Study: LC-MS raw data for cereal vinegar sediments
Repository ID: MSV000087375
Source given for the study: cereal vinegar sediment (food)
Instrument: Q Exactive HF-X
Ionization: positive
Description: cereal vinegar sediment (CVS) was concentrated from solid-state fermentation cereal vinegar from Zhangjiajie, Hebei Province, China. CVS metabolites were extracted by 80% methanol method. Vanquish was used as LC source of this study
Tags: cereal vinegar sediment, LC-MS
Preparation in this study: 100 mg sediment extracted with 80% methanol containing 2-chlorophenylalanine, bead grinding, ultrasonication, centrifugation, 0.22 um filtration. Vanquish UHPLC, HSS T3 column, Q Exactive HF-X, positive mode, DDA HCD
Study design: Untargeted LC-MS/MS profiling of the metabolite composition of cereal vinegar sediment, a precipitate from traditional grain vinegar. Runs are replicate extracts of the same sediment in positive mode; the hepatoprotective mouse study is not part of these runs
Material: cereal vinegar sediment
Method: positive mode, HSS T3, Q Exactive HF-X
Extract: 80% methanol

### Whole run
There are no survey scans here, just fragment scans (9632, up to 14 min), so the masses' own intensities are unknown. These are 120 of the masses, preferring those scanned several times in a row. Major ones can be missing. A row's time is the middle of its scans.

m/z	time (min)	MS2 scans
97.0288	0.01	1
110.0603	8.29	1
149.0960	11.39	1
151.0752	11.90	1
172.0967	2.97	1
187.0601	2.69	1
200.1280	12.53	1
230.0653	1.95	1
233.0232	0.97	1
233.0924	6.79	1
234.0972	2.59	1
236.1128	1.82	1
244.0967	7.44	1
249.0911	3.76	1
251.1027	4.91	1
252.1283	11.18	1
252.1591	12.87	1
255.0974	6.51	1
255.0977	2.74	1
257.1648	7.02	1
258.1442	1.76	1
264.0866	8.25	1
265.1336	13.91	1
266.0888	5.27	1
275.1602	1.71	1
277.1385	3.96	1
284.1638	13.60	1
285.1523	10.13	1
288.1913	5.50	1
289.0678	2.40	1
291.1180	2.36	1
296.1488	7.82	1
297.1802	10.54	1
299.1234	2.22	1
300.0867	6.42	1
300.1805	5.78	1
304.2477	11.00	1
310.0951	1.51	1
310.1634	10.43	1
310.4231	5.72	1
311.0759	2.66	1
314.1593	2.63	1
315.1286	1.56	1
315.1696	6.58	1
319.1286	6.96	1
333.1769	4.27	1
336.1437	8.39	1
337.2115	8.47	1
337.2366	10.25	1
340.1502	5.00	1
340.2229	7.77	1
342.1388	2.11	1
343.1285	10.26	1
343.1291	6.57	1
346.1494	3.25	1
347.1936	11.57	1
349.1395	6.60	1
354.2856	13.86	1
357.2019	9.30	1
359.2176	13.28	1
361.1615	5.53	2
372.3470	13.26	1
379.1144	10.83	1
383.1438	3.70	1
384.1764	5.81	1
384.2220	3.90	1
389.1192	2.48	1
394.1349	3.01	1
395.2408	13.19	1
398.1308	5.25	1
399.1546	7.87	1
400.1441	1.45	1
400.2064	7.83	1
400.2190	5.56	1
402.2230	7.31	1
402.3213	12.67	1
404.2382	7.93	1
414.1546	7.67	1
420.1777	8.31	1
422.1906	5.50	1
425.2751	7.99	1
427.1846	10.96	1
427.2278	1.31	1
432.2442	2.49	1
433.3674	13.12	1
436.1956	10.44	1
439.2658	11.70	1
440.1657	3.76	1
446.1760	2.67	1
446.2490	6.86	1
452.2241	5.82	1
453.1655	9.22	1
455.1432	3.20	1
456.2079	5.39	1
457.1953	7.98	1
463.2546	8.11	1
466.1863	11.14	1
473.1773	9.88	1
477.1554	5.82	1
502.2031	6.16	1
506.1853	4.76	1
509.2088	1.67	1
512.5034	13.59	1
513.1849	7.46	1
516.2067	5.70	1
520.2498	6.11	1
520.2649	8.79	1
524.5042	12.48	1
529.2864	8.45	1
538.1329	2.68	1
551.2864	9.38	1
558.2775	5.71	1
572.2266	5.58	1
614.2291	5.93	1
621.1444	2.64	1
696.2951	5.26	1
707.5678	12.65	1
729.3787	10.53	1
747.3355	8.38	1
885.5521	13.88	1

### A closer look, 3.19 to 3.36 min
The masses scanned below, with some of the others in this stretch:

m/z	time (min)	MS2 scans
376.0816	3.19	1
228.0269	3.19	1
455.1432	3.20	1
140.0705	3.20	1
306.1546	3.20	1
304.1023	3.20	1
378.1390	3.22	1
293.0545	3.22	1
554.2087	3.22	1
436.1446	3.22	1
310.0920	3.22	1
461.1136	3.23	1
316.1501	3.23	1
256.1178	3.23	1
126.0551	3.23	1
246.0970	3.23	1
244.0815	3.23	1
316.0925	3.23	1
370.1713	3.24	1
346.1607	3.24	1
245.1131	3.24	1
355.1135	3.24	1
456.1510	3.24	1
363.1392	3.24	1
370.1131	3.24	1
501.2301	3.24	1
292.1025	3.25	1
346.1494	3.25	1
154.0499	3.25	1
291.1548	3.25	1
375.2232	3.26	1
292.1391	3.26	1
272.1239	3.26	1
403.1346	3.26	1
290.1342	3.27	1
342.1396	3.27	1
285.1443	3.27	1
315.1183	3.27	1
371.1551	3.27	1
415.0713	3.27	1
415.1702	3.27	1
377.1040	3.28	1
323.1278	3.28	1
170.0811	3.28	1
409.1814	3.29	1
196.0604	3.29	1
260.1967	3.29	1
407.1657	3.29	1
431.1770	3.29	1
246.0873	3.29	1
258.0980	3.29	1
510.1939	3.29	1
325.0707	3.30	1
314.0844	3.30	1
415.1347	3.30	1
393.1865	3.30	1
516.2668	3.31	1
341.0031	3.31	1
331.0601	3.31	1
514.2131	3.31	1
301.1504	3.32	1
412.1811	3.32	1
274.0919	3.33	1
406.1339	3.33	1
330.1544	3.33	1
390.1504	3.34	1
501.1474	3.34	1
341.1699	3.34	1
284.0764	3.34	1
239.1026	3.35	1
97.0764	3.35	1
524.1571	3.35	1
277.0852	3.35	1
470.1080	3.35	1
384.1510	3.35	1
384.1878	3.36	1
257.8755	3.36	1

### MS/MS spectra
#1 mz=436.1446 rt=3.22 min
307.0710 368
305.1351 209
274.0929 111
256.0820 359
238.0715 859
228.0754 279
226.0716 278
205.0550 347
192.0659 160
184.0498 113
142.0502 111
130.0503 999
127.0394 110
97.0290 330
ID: Ion formula C17H26NO12+; adduct and structure open. Confidence 0.94.
Assigned peaks: 307.0710 C14H13NO7+• | 274.0929 C11H16NO7+ | 256.0820 C11H14NO6+ | 238.0715 C11H12NO5+ | 226.0716 C10H12NO5+ | 192.0659 C10H10NO3+ | 142.0502 C6H8NO3+ | 130.0503 C5H8NO3+ | 127.0394 C6H7O3+ | 97.0290 C5H5O2+

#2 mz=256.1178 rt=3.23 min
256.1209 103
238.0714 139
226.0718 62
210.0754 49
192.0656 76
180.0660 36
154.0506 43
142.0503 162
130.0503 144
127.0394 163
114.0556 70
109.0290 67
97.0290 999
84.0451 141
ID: Ion formula C12H18NO5+; adduct and structure open. Confidence 0.98.
Assigned peaks: 256.1209 C12H18NO5+ (precursor) | 226.0718 C10H12NO5+ loss of C2H6 | 192.0656 C10H10NO3+ | 154.0506 C7H8NO3+ | 142.0503 C6H8NO3+ | 130.0503 C5H8NO3+ | 127.0394 C6H7O3+ | 114.0556 C5H8NO2+ | 109.0290 C6H5O2+ | 97.0290 C5H5O2+ | 84.0451 C4H6NO+

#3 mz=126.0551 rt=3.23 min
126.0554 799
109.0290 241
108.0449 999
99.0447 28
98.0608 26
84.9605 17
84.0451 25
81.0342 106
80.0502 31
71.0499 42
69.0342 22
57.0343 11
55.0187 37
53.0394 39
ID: Ion formula C6H8NO2+; adduct and structure open. Confidence 0.99.
Assigned peaks: 126.0554 C6H8NO2+ (precursor) | 109.0290 C6H5O2+ loss of NH3 | 108.0449 C6H6NO+ loss of H2O | 81.0342 C5H5O+ loss of CH3NO | 71.0499 C4H7O+ loss of C2HNO

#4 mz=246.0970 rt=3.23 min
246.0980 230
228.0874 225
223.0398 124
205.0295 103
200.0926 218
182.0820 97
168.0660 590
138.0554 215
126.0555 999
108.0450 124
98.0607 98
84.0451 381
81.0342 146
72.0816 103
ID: Ion formula C10H16NO6+; adduct and structure open. Confidence 1.00.
Assigned peaks: 246.0980 C10H16NO6+ (precursor) | 228.0874 C10H14NO5+ loss of H2O | 200.0926 C9H14NO4+ loss of CH2O2 | 182.0820 C9H12NO3+ loss of CH2O2 + H2O | 168.0660 C8H10NO3+ loss of C2H6O3 | 138.0554 C7H8NO2+ | 126.0555 C6H8NO2+ | 108.0450 C6H6NO+ | 98.0607 C5H8NO+ | 84.0451 C4H6NO+ | 81.0342 C5H5O+ | 72.0816 C4H10N+

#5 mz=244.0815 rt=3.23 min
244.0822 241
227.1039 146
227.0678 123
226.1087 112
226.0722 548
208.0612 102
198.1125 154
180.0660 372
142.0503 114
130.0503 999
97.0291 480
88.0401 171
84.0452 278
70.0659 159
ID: Ion C10H14NO6+, likely [M+H]+ of C10H13NO6; structure open. Confidence 0.98. Class: Carboxylic acids and derivatives.
Assigned peaks: 244.0822 C10H14NO6+ (precursor) | 226.0722 C10H12NO5+ loss of H2O | 208.0612 C10H10NO4+ loss of 2 H2O | 180.0660 C9H10NO3+ loss of CH2O2 + H2O | 142.0503 C6H8NO3+ | 130.0503 C5H8NO3+ | 97.0291 C5H5O2+ | 88.0401 C3H6NO2+ | 84.0452 C4H6NO+ | 70.0659 C4H8N+

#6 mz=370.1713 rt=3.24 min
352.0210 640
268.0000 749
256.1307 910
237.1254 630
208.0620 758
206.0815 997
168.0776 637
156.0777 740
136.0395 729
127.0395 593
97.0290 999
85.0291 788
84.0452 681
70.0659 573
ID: Small ions: 168.0776 C7H10N3O2+, 156.0777 C6H10N3O2+, 136.0395 C7H6NO2+, 127.0395 C6H7O3+, 97.0290 C5H5O2+, 85.0291 C4H5O2+, 84.0452 C4H6NO+, 70.0659 C4H8N+.

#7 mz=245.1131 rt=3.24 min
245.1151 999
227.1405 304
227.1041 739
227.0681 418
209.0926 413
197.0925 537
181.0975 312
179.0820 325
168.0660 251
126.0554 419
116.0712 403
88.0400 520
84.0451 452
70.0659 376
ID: Ion formula C10H17N2O5+; adduct and structure open. Confidence 0.98.
Assigned peaks: 245.1151 C10H17N2O5+ (precursor) | 227.1041 C10H15N2O4+ loss of H2O | 209.0926 C10H13N2O3+ loss of 2 H2O | 197.0925 C9H13N2O3+ loss of CH4O2 | 181.0975 C9H13N2O2+ loss of CH2O2 + H2O | 179.0820 C9H11N2O2+ | 168.0660 C8H10NO3+ loss of C2H7NO2 | 126.0554 C6H8NO2+ | 116.0712 C5H10NO2+ | 88.0400 C3H6NO2+ | 84.0451 C4H6NO+ | 70.0659 C4H8N+

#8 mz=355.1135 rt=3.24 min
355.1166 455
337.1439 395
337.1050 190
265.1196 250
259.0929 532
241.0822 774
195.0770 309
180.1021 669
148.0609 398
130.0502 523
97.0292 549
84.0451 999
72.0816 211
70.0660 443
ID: C15H19N2O8+ fits the precursor's mass; [M+H]+ of C15H18N2O8. Structure not assigned.
Assigned peaks: 355.1166 C15H19N2O8+ (precursor) | 337.1050 C15H17N2O7+ loss of H2O | 265.1196 C13H17N2O4+ loss of C2H2O4 | 259.0929 C10H15N2O6+ loss of C5H4O2 | 241.0822 C10H13N2O5+ | 195.0770 C9H11N2O3+ | 180.1021 C10H14NO2+ | 148.0609 C5H10NO4+ | 130.0502 C5H8NO3+ | 97.0292 C5H5O2+ | 84.0451 C4H6NO+ | 72.0816 C4H10N+ | 70.0660 C4H8N+

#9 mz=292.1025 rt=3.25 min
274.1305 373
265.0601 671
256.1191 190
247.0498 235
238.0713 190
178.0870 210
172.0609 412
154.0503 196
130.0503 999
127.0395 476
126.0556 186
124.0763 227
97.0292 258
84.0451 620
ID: Ion formula C11H18NO8+; adduct and structure open. Confidence 1.00.
Assigned peaks: 238.0713 C11H12NO5+ loss of 3 H2O | 178.0870 C10H12NO2+ | 172.0609 C7H10NO4+ | 154.0503 C7H8NO3+ | 130.0503 C5H8NO3+ | 127.0395 C6H7O3+ | 126.0556 C6H8NO2+ | 124.0763 C7H10NO+ | 97.0292 C5H5O2+ | 84.0451 C4H6NO+

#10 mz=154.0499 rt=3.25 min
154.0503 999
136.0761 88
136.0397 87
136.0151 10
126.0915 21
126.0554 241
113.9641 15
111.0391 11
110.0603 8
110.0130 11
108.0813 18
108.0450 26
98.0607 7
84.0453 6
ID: Ion C7H8NO3+, likely [M+H]+ of C7H7NO3; structure open. Confidence 0.95.
Assigned peaks: 154.0503 C7H8NO3+ (precursor) | 136.0397 C7H6NO2+ loss of H2O | 126.0554 C6H8NO2+ loss of CO | 108.0450 C6H6NO+ loss of CH2O2
Possible structures for C7H7NO3 [M+H]+ (probability): 5-Aminosalicylic acid, Nc1ccc(O)c(C(=O)O)c1 (0.21) | 3-Hydroxyanthranilic acid, Nc1c(O)cccc1C(=O)O (0.05) | not listed (0.74)

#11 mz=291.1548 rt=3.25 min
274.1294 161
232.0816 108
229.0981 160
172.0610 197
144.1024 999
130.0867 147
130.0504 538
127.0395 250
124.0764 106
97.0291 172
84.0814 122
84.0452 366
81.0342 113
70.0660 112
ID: Ion formula C12H23N2O6+; adduct and structure open. Confidence 0.97. Class: Carboxylic acids and derivatives.
Assigned peaks: 274.1294 C12H20NO6+ loss of NH3 | 172.0610 C7H10NO4+ | 144.1024 C7H14NO2+ | 130.0867 C6H12NO2+ | 130.0504 C5H8NO3+ | 127.0395 C6H7O3+ | 124.0764 C7H10NO+ | 97.0291 C5H5O2+ | 84.0814 C5H10N+ | 84.0452 C4H6NO+ | 81.0342 C5H5O+ | 70.0660 C4H8N+

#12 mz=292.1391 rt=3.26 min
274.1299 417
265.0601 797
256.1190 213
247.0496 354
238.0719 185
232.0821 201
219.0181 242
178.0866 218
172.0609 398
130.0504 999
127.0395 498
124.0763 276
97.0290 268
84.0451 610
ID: Ion formula C12H22NO7+; adduct and structure open. Confidence 0.99.
Assigned peaks: 274.1299 C12H20NO6+ loss of H2O | 256.1190 C12H18NO5+ loss of 2 H2O | 232.0821 C9H14NO6+ loss of C3H8O | 178.0866 C10H12NO2+ | 172.0609 C7H10NO4+ | 130.0504 C5H8NO3+ | 127.0395 C6H7O3+ | 124.0763 C7H10NO+ | 97.0290 C5H5O2+ | 84.0451 C4H6NO+

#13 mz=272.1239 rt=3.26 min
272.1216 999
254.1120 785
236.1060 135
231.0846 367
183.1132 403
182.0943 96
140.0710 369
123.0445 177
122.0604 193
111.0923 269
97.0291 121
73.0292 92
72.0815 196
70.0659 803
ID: Small ions: 140.0710 C7H10NO2+, 123.0445 C7H7O2+, 122.0604 C7H8NO+, 111.0923 C6H11N2+, 97.0291 C5H5O2+, 73.0292 C3H5O2+, 72.0815 C4H10N+, 70.0659 C4H8N+.

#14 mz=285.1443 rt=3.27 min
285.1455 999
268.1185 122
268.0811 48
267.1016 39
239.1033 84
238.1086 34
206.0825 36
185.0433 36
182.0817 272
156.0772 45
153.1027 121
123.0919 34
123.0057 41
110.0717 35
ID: Ion formula C13H21N2O5+; adduct and structure open. Confidence 0.96.
Assigned peaks: 285.1455 C13H21N2O5+ (precursor) | 268.1185 C13H18NO5+ loss of NH3 | 239.1033 C11H15N2O4+ loss of C2H6O | 238.1086 C12H16NO4+ loss of CH5NO | 206.0825 C11H12NO3+ | 182.0817 C9H12NO3+ | 153.1027 C8H13N2O+ | 123.0919 C7H11N2+

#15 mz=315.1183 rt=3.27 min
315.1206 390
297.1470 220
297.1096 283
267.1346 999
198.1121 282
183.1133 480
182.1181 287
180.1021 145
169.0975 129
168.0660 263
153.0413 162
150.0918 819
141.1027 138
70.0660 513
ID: Best ion formula, uncertain: C13H19N2O7+. Confidence 0.56.
Assigned peaks: 315.1206 C13H19N2O7+ (precursor) | 297.1096 C13H17N2O6+ loss of H2O | 183.1133 C9H15N2O2+ | 182.1181 C10H16NO2+ | 180.1021 C10H14NO2+ | 169.0975 C8H13N2O2+ | 168.0660 C8H10NO3+ | 150.0918 C9H12NO+ | 141.1027 C7H13N2O+ | 70.0660 C4H8N+

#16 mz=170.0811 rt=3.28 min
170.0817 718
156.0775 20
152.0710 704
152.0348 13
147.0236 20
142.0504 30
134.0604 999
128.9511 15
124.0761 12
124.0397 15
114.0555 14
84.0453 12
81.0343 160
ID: Ion formula C8H12NO3+; adduct and structure open. Confidence 1.00. Class: Pyridines and derivatives.
Assigned peaks: 170.0817 C8H12NO3+ (precursor) | 152.0710 C8H10NO2+ loss of H2O | 134.0604 C8H8NO+ loss of 2 H2O | 81.0343 C5H5O+ loss of C3H7NO2

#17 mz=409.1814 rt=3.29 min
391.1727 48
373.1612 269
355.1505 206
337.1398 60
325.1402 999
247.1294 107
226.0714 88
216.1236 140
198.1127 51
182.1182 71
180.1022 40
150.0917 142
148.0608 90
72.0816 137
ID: Ion C16H29N2O10+, likely [M+H]+ of C16H28N2O10; structure open. Confidence 0.96. Class: Carboxylic acids and derivatives.
Assigned peaks: 391.1727 C16H27N2O9+ loss of H2O | 373.1612 C16H25N2O8+ loss of 2 H2O | 355.1505 C16H23N2O7+ loss of 3 H2O | 337.1398 C16H21N2O6+ | 325.1402 C15H21N2O6+ | 247.1294 C10H19N2O5+ | 216.1236 C10H18NO4+ | 198.1127 C10H16NO3+ | 182.1182 C10H16NO2+ | 180.1022 C10H14NO2+ | 150.0917 C9H12NO+ | 148.0608 C5H10NO4+ | 72.0816 C4H10N+
Possible structures for C16H28N2O10 [M+H]+ (probability): N-(1-deoxyfructos-1-yl)-valyl-glutamate, CC(C)C(NCC1(O)OCC(O)C(O)C1O)C(=O)NC(CCC(=O)O)C(=O)O (0.11) | N-(1-deoxyfructos-1-yl)-isoleucyl-aspartate, CCC(C)C(NCC1(O)OCC(O)C(O)C1O)C(=O)NC(CC(=O)O)C(=O)O (0.03) | CC(C)C(NCC(=O)C(O)C(O)C(O)CO)C(=O)NC(CCC(=O)O)C(=O)O (in silico) (0.03) | not listed (0.83)

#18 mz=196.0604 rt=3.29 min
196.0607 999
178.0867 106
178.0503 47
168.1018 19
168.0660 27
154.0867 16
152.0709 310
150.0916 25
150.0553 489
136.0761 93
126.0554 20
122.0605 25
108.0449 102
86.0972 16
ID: Ion formula C9H10NO4+; adduct and structure open. Confidence 1.00.
Assigned peaks: 196.0607 C9H10NO4+ (precursor) | 178.0503 C9H8NO3+ loss of H2O | 168.0660 C8H10NO3+ loss of CO | 152.0709 C8H10NO2+ loss of CO2 | 150.0553 C8H8NO2+ loss of CH2O2 | 126.0554 C6H8NO2+ loss of C3H2O2 | 122.0605 C7H8NO+ loss of C2H2O3 | 108.0449 C6H6NO+ loss of C3H4O3

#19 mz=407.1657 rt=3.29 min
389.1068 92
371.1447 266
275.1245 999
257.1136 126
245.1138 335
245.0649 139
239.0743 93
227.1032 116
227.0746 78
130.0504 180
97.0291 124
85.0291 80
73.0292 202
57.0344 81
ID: Ion C16H27N2O10+, likely [M+H]+ of C16H26N2O10; structure open. Confidence 0.96.
Assigned peaks: 275.1245 C11H19N2O6+ | 257.1136 C11H17N2O5+ | 245.1138 C10H17N2O5+ | 227.1032 C10H15N2O4+ | 130.0504 C5H8NO3+ | 97.0291 C5H5O2+ | 85.0291 C4H5O2+ | 73.0292 C3H5O2+ | 57.0344 C3H5O+

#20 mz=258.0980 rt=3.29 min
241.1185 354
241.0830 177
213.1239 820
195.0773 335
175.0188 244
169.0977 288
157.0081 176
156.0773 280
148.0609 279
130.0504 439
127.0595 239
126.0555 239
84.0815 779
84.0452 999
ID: Neutral losses: C5H8O4 to 126.0555. Small ions: 156.0773 C6H10N3O2+, 148.0609 C5H10NO4+, 130.0504 C5H8NO3+, 126.0555 C6H8NO2+, 84.0815 C5H10N+, 84.0452 C4H6NO+.

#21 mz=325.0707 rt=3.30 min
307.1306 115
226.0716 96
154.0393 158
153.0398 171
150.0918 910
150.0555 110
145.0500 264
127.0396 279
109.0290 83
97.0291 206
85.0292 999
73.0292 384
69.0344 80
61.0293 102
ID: Small ions: 150.0918 C9H12NO+, 145.0500 C6H9O4+, 127.0396 C6H7O3+, 109.0290 C6H5O2+, 97.0291 C5H5O2+, 85.0292 C4H5O2+, 73.0292 C3H5O2+.

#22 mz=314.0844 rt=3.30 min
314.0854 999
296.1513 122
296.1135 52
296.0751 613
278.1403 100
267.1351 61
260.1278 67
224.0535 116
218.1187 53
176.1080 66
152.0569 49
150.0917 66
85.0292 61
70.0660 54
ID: Ion formula C11H17NNaO8+; adduct and structure open. Another ion of the same compound would help confirm this. Confidence 0.96.
Assigned peaks: 314.0854 C11H17NNaO8+ (precursor) | 296.0751 C11H15NNaO7+ loss of H2O | 224.0535 C8H11NNaO5+ loss of C3H6O3 | 152.0569 C4H10NO5+ | 150.0917 C9H12NO+ | 85.0292 C4H5O2+ | 70.0660 C4H8N+

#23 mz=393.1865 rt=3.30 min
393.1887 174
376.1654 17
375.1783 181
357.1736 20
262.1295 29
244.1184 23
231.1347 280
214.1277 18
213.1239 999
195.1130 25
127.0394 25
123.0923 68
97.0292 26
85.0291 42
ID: Ion C16H29N2O9+, likely [M+H]+ of C16H28N2O9; structure open. Confidence 0.84.
Assigned peaks: 393.1887 C16H29N2O9+ (precursor) | 375.1783 C16H27N2O8+ loss of H2O | 231.1347 C10H19N2O4+ | 213.1239 C10H17N2O3+ | 123.0923 C7H11N2+ | 85.0291 C4H5O2+

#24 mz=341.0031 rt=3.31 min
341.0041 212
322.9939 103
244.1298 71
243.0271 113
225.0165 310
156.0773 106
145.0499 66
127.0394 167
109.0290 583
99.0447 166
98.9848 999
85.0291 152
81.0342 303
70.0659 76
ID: Ion C6H15O12P2+, likely [M+H]+ of C6H14O12P2; structure open. Confidence 0.95. Class: Organooxygen compounds.
Assigned peaks: 341.0041 C6H15O12P2+ (precursor) | 322.9939 C6H13O11P2+ loss of H2O | 243.0271 C6H12O8P+ loss of H3PO4 | 145.0499 C6H9O4+ | 127.0394 C6H7O3+ | 109.0290 C6H5O2+ | 99.0447 C5H7O2+ | 98.9848 H4O4P+ | 85.0291 C4H5O2+ | 81.0342 C5H5O+
Possible structures for C6H14O12P2 [M+H]+ (probability): 1,6-di-O-phosphono-fructose, O=C(COP(=O)(O)O)C(O)C(O)C(O)COP(=O)(O)O (0.16) | Fosfructose, O=P(O)(O)OCC1OC(O)(COP(=O)(O)O)C(O)C1O (0.14) | 1D-Myo-inositol 1,3-bisphosphate, O=P(O)(O)OC1C(O)C(O)C(O)C(OP(=O)(O)O)C1O (0.09) | Glucose-1,6-diphosphate, O=P(O)(O)OCC1OC(OP(=O)(O)O)C(O)C(O)C1O (0.07) | O=P(O)(O)OCC1OC(O)C(OP(=O)(O)O)C(O)C1O (in silico) (0.04) | not listed (0.50)

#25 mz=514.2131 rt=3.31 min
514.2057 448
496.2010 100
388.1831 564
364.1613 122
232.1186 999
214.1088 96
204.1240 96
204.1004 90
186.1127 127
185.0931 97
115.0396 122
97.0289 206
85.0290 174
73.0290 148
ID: Best ion formula, uncertain: C20H36NO14+. Confidence 0.81.
Assigned peaks: 388.1831 C14H30NO11+ | 364.1613 C15H26NO9+ | 232.1186 C10H18NO5+ | 214.1088 C10H16NO4+ | 204.1240 C9H18NO4+ | 186.1127 C9H16NO3+ | 115.0396 C5H7O3+ | 97.0289 C5H5O2+ | 85.0290 C4H5O2+ | 73.0290 C3H5O2+
Possible structures for C20H35NO14 [M+H]+ (probability): CC(=O)NC1C(O)OC(CO)C(OC2OC(C)C(O)C(O)C2O)C1OC1OC(CO)CC(O)C1O (0.10) | CC(=O)NC1C(O)OC(CO)C(OC2OC(C)C(O)CC2O)C1OC1OC(CO)C(O)C(O)C1O (0.09) | alpha-Fucp-(1->3)-[alpha-Fucp-(1->6)]-GlcpNAc, CC(=O)NC1C(O)OC(COC2OC(C)C(O)C(O)C2O)C(O)C1OC1OC(C)C(O)C(O)C1O (0.06) | not listed (0.75)

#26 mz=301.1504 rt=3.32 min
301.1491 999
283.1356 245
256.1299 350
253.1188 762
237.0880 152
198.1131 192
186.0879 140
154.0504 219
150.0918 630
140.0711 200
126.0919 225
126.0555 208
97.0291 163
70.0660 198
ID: Neutral losses: CH3NO to 256.1299. Small ions: 154.0504 C7H8NO3+, 140.0711 C7H10NO2+, 126.0919 C7H12NO+, 126.0555 C6H8NO2+, 97.0291 C5H5O2+, 70.0660 C4H8N+. Candidate ion formulas, none certain: C12H21N4O5+ 0.47.

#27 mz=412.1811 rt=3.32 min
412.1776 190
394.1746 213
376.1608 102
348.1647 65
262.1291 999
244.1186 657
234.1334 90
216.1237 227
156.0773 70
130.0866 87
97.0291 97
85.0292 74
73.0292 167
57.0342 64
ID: Ion C16H30NO11+, likely [M+H]+ of C16H29NO11; structure open. Confidence 0.95. Class: Carboxylic acids and derivatives.
Assigned peaks: 376.1608 C16H26NO9+ loss of 2 H2O | 262.1291 C11H20NO6+ | 244.1186 C11H18NO5+ | 216.1237 C10H18NO4+ | 130.0866 C6H12NO2+ | 97.0291 C5H5O2+ | 85.0292 C4H5O2+ | 73.0292 C3H5O2+ | 57.0342 C3H5O+

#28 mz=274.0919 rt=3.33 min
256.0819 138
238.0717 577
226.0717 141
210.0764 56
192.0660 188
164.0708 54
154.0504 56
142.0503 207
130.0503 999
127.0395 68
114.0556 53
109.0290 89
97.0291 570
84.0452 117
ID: Ion formula C11H16NO7+; adduct and structure open. Confidence 0.99. Class: Carboxylic acids and derivatives.
Assigned peaks: 256.0819 C11H14NO6+ loss of H2O | 238.0717 C11H12NO5+ loss of 2 H2O | 226.0717 C10H12NO5+ loss of CH4O2 | 210.0764 C10H12NO4+ loss of CH2O2 + H2O | 192.0660 C10H10NO3+ | 164.0708 C9H10NO2+ | 154.0504 C7H8NO3+ | 142.0503 C6H8NO3+ | 130.0503 C5H8NO3+ | 127.0395 C6H7O3+ | 114.0556 C5H8NO2+ | 109.0290 C6H5O2+ | 97.0291 C5H5O2+ | 84.0452 C4H6NO+
Possible structures for C11H17NO8 [M+H-H2O]+ (probability): N-Fructosyl pyroglutamate, O=C(O)C1CCC(=O)N1CC1(O)OC(CO)C(O)C1O (0.12) | O=C(O)C1CCC(=O)N1CC1(O)OCC(O)C(O)C1O (0.07) | O=C(CN1C(=O)CCC1C(=O)O)C(O)C(O)C(O)CO (0.04) | not listed (0.77)

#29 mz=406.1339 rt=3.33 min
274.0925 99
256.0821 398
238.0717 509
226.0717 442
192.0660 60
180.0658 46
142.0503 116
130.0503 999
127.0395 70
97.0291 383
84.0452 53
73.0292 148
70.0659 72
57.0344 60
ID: Ion formula C16H24NO11+; adduct and structure open. Confidence 0.95.
Assigned peaks: 274.0925 C11H16NO7+ | 256.0821 C11H14NO6+ | 238.0717 C11H12NO5+ | 226.0717 C10H12NO5+ | 192.0660 C10H10NO3+ | 180.0658 C9H10NO3+ | 142.0503 C6H8NO3+ | 130.0503 C5H8NO3+ | 127.0395 C6H7O3+ | 97.0291 C5H5O2+ | 84.0452 C4H6NO+ | 73.0292 C3H5O2+ | 70.0659 C4H8N+ | 57.0344 C3H5O+

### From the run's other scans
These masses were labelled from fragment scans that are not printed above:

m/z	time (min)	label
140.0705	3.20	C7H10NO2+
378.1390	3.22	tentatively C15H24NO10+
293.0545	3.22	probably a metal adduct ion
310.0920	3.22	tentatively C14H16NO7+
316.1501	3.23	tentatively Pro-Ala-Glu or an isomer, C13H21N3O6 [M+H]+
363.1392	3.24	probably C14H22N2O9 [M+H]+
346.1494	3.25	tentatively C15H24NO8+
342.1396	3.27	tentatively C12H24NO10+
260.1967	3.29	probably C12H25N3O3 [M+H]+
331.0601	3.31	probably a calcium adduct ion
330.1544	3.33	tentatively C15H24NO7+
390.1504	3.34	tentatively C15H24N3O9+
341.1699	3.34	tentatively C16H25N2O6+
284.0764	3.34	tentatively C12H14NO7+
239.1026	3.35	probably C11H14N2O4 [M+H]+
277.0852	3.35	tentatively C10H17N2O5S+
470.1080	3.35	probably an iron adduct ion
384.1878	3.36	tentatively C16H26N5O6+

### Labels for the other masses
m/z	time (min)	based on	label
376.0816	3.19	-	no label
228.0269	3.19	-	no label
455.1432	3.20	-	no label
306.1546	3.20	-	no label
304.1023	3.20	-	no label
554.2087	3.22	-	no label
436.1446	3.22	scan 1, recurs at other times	C17H26NO12+ (perhaps background, or a peak's tail)
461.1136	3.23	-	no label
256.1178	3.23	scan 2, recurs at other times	C12H18NO5+ (perhaps background, or a peak's tail)
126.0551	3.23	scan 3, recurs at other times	C6H8NO2+ (perhaps background, or a peak's tail)
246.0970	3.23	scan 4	C10H16NO6+
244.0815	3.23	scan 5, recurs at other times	probably C10H13NO6 [M+H]+ (perhaps background, or a peak's tail)
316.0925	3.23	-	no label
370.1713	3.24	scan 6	no label
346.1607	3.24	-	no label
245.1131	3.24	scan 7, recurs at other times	C10H17N2O5+ (perhaps background, or a peak's tail)
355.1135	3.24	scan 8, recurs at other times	probably C15H18N2O8 [M+H]+ (perhaps background, or a peak's tail)
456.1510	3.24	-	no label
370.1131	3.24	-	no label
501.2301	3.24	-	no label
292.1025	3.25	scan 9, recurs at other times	C11H18NO8+ (perhaps background, or a peak's tail)
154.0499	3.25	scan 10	probably C7H7NO3 [M+H]+
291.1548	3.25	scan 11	C12H23N2O6+
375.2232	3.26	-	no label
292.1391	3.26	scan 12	C12H22NO7+
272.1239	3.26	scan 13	no label
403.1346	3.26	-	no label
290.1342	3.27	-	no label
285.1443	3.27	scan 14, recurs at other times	C13H21N2O5+ (perhaps background, or a peak's tail)
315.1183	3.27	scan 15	tentatively C13H19N2O7+
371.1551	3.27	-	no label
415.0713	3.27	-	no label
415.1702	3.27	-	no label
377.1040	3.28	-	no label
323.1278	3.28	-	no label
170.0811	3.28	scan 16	C8H12NO3+
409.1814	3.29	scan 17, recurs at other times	probably C16H28N2O10 [M+H]+ (perhaps background, or a peak's tail)
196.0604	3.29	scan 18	C9H10NO4+
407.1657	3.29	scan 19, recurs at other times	probably C16H26N2O10 [M+H]+ (perhaps background, or a peak's tail)
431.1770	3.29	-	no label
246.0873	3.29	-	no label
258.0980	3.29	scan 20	no label
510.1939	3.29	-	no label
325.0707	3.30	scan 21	no label
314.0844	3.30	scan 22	probably C11H17NNaO8+
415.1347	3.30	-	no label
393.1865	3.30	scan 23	probably C16H28N2O9 [M+H]+
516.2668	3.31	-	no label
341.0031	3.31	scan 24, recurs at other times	probably C6H14O12P2 [M+H]+ (perhaps background, or a peak's tail)
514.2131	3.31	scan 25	tentatively C20H36NO14+
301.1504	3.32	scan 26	no label
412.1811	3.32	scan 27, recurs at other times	probably C16H29NO11 [M+H]+ (perhaps background, or a peak's tail)
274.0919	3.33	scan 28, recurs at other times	C11H16NO7+ (perhaps background, or a peak's tail)
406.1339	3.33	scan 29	C16H24NO11+
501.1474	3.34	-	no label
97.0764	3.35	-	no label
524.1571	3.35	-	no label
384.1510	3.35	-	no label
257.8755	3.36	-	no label